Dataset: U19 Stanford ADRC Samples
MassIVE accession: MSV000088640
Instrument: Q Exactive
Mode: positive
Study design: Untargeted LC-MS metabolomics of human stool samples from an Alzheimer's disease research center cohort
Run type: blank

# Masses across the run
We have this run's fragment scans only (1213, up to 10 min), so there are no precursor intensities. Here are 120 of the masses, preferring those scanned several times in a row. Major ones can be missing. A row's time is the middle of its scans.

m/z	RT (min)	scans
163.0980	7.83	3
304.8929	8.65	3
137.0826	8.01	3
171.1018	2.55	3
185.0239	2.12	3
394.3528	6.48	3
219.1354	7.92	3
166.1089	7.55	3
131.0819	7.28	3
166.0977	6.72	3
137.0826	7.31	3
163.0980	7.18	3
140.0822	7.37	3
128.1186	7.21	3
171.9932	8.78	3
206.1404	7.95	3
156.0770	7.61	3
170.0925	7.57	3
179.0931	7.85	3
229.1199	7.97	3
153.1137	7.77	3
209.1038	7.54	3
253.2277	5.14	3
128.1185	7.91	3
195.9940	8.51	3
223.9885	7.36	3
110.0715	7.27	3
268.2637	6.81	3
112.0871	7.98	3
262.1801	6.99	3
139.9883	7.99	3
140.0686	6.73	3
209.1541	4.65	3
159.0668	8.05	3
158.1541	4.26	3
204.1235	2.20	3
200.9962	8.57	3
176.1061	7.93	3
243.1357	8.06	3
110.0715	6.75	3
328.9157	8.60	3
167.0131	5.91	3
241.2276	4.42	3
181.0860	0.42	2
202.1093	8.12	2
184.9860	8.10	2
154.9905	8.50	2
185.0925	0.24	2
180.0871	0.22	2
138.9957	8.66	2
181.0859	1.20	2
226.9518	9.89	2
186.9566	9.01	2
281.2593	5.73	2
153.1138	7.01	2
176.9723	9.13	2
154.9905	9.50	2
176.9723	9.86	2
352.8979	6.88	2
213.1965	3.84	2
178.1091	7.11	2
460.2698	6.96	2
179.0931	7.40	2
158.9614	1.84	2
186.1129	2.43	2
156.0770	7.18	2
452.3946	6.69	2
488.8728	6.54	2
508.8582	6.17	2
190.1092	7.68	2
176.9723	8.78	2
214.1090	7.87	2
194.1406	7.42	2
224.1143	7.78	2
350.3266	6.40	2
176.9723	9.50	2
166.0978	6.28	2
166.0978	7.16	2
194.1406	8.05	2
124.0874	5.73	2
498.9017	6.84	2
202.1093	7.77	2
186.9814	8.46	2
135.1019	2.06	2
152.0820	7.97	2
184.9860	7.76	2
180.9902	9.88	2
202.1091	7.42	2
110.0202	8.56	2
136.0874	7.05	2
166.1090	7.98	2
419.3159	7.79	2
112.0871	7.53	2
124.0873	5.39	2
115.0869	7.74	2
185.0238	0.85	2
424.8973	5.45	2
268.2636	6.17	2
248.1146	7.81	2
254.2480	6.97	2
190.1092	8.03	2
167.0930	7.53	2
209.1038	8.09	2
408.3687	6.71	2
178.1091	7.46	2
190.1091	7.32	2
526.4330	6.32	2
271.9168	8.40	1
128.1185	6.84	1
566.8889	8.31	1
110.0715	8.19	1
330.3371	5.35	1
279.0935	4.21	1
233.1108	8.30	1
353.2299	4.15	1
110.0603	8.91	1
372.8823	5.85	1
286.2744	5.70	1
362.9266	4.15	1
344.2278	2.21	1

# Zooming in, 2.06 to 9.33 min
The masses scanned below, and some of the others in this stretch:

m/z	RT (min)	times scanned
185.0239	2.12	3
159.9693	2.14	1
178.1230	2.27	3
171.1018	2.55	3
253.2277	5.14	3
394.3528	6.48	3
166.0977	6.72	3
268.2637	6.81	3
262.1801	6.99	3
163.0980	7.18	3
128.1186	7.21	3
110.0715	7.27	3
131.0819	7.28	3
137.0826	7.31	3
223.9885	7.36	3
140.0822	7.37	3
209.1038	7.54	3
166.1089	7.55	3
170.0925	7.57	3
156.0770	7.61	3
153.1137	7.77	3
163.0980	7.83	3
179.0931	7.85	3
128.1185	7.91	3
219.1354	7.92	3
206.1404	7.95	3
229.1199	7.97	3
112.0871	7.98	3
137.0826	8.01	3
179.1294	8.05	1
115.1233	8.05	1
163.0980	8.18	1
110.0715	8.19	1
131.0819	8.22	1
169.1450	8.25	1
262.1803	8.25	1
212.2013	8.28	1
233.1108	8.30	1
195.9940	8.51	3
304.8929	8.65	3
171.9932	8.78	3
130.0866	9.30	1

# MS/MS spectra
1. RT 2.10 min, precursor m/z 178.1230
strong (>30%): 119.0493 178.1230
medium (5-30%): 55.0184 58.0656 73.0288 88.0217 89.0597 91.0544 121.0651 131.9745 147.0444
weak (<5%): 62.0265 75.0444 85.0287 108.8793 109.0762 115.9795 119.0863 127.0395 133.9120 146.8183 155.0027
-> Tentative composition C11H16NO+.

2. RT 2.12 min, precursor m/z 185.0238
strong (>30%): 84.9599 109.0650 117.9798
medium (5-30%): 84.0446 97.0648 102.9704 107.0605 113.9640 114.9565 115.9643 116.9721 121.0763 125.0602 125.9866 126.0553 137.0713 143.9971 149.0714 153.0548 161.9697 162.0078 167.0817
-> Likely inorganic or metal-containing ion. This scan alone may not settle the call. Estimated probability 0.78.

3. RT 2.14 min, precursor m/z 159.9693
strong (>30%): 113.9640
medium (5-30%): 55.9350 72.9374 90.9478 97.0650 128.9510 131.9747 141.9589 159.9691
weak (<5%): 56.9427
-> Likely inorganic or metal-containing ion. Estimated probability 0.80.

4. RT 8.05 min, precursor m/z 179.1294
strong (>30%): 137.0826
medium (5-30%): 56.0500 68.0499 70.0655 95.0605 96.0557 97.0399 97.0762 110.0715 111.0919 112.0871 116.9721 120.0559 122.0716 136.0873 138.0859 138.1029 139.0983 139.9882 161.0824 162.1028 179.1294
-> Composition C9H15N4+; not identified further. Estimated probability 1.00.
Peak assignments:
  m/z 56.0500 C3H6N+
  m/z 68.0499 C4H6N+
  m/z 70.0655 C4H8N+
  m/z 95.0605 C5H7N2+
  m/z 96.0557 C4H6N3+
  m/z 97.0762 C5H9N2+
  m/z 110.0715 C5H8N3+
  m/z 111.0919 C6H11N2+
  m/z 112.0871 C5H10N3+
  m/z 120.0559 C6H6N3+
  m/z 122.0716 C6H8N3+
  m/z 136.0873 C7H10N3+
  m/z 137.0826 C6H9N4+
  m/z 138.1029 C7H12N3+
  m/z 139.0983 C6H11N4+
  m/z 162.1028 C9H12N3+
  m/z 179.1294 C9H15N4+ precursor

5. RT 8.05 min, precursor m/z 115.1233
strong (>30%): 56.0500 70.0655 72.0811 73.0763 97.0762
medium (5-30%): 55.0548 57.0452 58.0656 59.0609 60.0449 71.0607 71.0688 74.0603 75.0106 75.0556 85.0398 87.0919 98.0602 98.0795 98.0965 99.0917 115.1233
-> Likely formula C6H14N2 ([M+H]+, ion C6H15N2+). Estimated probability 0.95.
Peak assignments:
  m/z 55.0548 C4H7+
  m/z 56.0500 C3H6N+
  m/z 57.0452 C2H5N2+
  m/z 58.0656 C3H8N+
  m/z 59.0609 C2H7N2+
  m/z 70.0655 C4H8N+
  m/z 71.0607 C3H7N2+
  m/z 72.0811 C4H10N+
  m/z 73.0763 C3H9N2+
  m/z 87.0919 C4H11N2+
  m/z 98.0965 C6H12N+
  m/z 99.0917 C5H11N2+
  m/z 115.1233 C6H15N2+ precursor

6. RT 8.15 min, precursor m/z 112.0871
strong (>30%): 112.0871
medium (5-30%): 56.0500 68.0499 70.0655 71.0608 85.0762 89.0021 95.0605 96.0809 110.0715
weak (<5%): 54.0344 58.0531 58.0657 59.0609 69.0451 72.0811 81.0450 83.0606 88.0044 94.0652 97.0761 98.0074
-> Composition C5H10N3+; not identified further. Estimated probability 1.00.
Peak assignments:
  m/z 54.0344 C3H4N+
  m/z 56.0500 C3H6N+
  m/z 58.0657 C3H8N+
  m/z 59.0609 C2H7N2+
  m/z 68.0499 C4H6N+
  m/z 69.0451 C3H5N2+
  m/z 70.0655 C4H8N+
  m/z 71.0608 C3H7N2+
  m/z 72.0811 C4H10N+
  m/z 81.0450 C4H5N2+
  m/z 83.0606 C4H7N2+
  m/z 85.0762 C4H9N2+
  m/z 95.0605 C5H7N2+
  m/z 112.0871 C5H10N3+ precursor

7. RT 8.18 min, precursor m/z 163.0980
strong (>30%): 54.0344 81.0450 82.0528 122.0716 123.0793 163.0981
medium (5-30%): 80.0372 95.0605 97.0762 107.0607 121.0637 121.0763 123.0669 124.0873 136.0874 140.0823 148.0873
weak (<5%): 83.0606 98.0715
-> Composition C8H11N4+; not identified further. Estimated probability 1.00.
Peak assignments:
  m/z 54.0344 C3H4N+
  m/z 81.0450 C4H5N2+
  m/z 83.0606 C4H7N2+
  m/z 95.0605 C5H7N2+
  m/z 97.0762 C5H9N2+
  m/z 98.0715 C4H8N3+
  m/z 107.0607 C6H7N2+
  m/z 121.0763 C7H9N2+
  m/z 122.0716 C6H8N3+
  m/z 123.0669 C5H7N4+
  m/z 123.0793 C6H9N3+•
  m/z 124.0873 C6H10N3+
  m/z 136.0874 C7H10N3+
  m/z 163.0981 C8H11N4+ precursor

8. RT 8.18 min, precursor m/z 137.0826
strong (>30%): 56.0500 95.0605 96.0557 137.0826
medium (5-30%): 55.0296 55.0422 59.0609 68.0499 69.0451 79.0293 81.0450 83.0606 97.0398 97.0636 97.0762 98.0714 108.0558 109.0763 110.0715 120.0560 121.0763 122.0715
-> Composition C6H9N4+; not identified further. Estimated probability 0.96.
Peak assignments:
  m/z 55.0296 C2H3N2+
  m/z 56.0500 C3H6N+
  m/z 59.0609 C2H7N2+
  m/z 68.0499 C4H6N+
  m/z 69.0451 C3H5N2+
  m/z 79.0293 C4H3N2+
  m/z 81.0450 C4H5N2+
  m/z 83.0606 C4H7N2+
  m/z 95.0605 C5H7N2+
  m/z 96.0557 C4H6N3+
  m/z 97.0762 C5H9N2+
  m/z 98.0714 C4H8N3+
  m/z 108.0558 C5H6N3+
  m/z 110.0715 C5H8N3+
  m/z 120.0560 C6H6N3+
  m/z 137.0826 C6H9N4+ precursor

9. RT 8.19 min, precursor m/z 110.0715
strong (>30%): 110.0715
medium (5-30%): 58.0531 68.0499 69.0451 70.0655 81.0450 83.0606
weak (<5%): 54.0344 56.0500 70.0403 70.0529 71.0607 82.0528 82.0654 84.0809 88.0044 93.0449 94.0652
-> Composition C5H8N3+; not identified further. Estimated probability 1.00.
Peak assignments:
  m/z 54.0344 C3H4N+
  m/z 56.0500 C3H6N+
  m/z 68.0499 C4H6N+
  m/z 69.0451 C3H5N2+
  m/z 70.0655 C4H8N+
  m/z 71.0607 C3H7N2+
  m/z 81.0450 C4H5N2+
  m/z 83.0606 C4H7N2+
  m/z 93.0449 C5H5N2+
  m/z 110.0715 C5H8N3+ precursor

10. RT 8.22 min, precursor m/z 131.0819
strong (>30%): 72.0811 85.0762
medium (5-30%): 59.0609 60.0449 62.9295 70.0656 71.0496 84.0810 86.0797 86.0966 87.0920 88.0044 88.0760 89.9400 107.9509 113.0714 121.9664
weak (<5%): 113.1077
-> Likely formula C5H10N2O2 ([M+H]+, ion C5H11N2O2+). Estimated probability 0.93.
Peak assignments:
  m/z 59.0609 C2H7N2+
  m/z 60.0449 C2H6NO+
  m/z 70.0656 C4H8N+
  m/z 71.0496 C4H7O+
  m/z 72.0811 C4H10N+
  m/z 85.0762 C4H9N2+
  m/z 87.0920 C4H11N2+
  m/z 88.0760 C4H10NO+
  m/z 113.0714 C5H9N2O+

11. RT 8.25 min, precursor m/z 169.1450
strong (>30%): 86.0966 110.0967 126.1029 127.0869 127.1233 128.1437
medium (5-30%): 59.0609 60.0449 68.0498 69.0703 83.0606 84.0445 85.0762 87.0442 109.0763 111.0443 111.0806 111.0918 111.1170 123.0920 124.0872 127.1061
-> Composition C8H17N4+; not identified further. Estimated probability 0.99.
Peak assignments:
  m/z 59.0609 C2H7N2+
  m/z 68.0498 C4H6N+
  m/z 69.0703 C5H9+
  m/z 83.0606 C4H7N2+
  m/z 85.0762 C4H9N2+
  m/z 86.0966 C5H12N+
  m/z 109.0763 C6H9N2+
  m/z 110.0967 C7H12N+
  m/z 111.0918 C6H11N2+
  m/z 123.0920 C7H11N2+
  m/z 124.0872 C6H10N3+
  m/z 126.1029 C6H12N3+
  m/z 127.1233 C7H15N2+

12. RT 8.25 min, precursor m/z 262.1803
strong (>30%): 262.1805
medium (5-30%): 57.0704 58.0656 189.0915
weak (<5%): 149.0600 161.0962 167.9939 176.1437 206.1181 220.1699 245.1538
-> Composition C16H24NO2+; not identified further. Estimated probability 1.00.
Peak assignments:
  m/z 57.0704 C4H9+
  m/z 58.0656 C3H8N+
  m/z 149.0600 C9H9O2+
  m/z 161.0962 C11H13O+
  m/z 176.1437 C12H18N+
  m/z 189.0915 C12H13O2+
  m/z 206.1181 C12H16NO2+
  m/z 220.1699 C14H22NO+
  m/z 245.1538 C16H21O2+
  m/z 262.1805 C16H24NO2+ precursor

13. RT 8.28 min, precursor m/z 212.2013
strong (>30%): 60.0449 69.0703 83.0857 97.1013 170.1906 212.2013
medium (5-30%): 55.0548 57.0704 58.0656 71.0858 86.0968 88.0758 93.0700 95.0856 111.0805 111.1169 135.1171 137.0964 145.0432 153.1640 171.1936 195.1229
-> Composition C13H26NO+; not identified further. Estimated probability 1.00.
Peak assignments:
  m/z 55.0548 C4H7+
  m/z 57.0704 C4H9+
  m/z 58.0656 C3H8N+
  m/z 60.0449 C2H6NO+
  m/z 69.0703 C5H9+
  m/z 71.0858 C5H11+
  m/z 83.0857 C6H11+
  m/z 86.0968 C5H12N+
  m/z 88.0758 C4H10NO+
  m/z 93.0700 C7H9+
  m/z 95.0856 C7H11+
  m/z 97.1013 C7H13+
  m/z 111.0805 C7H11O+
  m/z 111.1169 C8H15+
  m/z 135.1171 C10H15+
  m/z 153.1640 C11H21+
  m/z 170.1906 C11H24N+
  m/z 212.2013 C13H26NO+ precursor

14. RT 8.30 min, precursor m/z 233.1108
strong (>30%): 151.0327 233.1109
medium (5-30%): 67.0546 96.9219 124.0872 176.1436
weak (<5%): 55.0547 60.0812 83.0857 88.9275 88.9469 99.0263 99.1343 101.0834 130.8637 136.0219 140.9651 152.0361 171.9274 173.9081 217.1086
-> Likely formula C13H16N2S ([M+H]+, ion C13H17N2S+). Estimated probability 0.95.
Ranked candidates for C13H16N2S [M+H]+:
  0.43 N-Cyclohexyl-1,3-benzothiazol-2-amine, c1ccc2sc(NC3CCCCC3)nc2c1
  0.57 something else
Peak assignments:
  m/z 55.0547 C4H7+
  m/z 60.0812 C3H10N+
  m/z 67.0546 C5H7+
  m/z 83.0857 C6H11+
  m/z 99.0263 C5H7S+
  m/z 136.0219 C7H6NS+
  m/z 151.0327 C7H7N2S+
  m/z 233.1109 C13H17N2S+ precursor

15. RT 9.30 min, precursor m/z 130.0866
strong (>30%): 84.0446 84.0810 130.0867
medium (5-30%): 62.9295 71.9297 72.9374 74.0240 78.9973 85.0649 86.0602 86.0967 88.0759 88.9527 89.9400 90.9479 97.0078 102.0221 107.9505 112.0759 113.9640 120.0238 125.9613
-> Composition C6H12NO2+; not identified further. Estimated probability 0.97.
Peak assignments:
  m/z 74.0240 C2H4NO2+
  m/z 84.0446 C4H6NO+
  m/z 84.0810 C5H10N+
  m/z 85.0649 C5H9O+
  m/z 86.0602 C4H8NO+
  m/z 86.0967 C5H12N+
  m/z 88.0759 C4H10NO+
  m/z 112.0759 C6H10NO+
  m/z 130.0867 C6H12NO2+ precursor

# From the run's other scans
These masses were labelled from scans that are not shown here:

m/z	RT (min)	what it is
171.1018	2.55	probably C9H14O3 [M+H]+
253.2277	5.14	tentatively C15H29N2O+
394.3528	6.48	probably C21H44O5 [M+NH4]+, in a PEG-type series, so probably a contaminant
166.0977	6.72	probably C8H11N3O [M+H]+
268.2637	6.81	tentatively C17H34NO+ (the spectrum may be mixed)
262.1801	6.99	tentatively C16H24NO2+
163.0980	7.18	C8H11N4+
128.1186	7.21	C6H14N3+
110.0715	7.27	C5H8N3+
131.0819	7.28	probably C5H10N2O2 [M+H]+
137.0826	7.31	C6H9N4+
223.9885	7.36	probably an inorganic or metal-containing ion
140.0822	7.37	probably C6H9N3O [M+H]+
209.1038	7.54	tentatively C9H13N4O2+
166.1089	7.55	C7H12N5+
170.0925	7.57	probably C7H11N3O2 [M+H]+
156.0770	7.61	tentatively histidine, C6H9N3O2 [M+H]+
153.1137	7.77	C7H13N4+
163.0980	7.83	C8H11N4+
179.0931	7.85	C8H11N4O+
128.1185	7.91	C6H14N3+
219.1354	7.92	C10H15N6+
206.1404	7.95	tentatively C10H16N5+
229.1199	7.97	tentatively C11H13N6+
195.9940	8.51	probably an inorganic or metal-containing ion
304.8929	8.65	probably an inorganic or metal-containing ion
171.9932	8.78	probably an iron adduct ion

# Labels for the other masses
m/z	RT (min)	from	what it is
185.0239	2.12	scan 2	probably an inorganic or metal-containing ion
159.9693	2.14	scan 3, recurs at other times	probably an inorganic or metal-containing ion (perhaps background, or a peak's tail)
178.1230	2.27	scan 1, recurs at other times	tentatively C11H16NO+ (perhaps background, or a peak's tail)
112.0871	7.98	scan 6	C5H10N3+
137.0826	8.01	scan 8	C6H9N4+
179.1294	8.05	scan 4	C9H15N4+
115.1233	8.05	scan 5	probably C6H14N2 [M+H]+
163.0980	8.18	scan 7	C8H11N4+
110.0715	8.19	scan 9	C5H8N3+
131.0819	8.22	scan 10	probably C5H10N2O2 [M+H]+
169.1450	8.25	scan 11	C8H17N4+
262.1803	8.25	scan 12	C16H24NO2+
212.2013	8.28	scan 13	C13H26NO+
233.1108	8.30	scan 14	probably C13H16N2S [M+H]+
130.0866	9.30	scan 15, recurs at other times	C6H12NO2+ (perhaps background, or a peak's tail)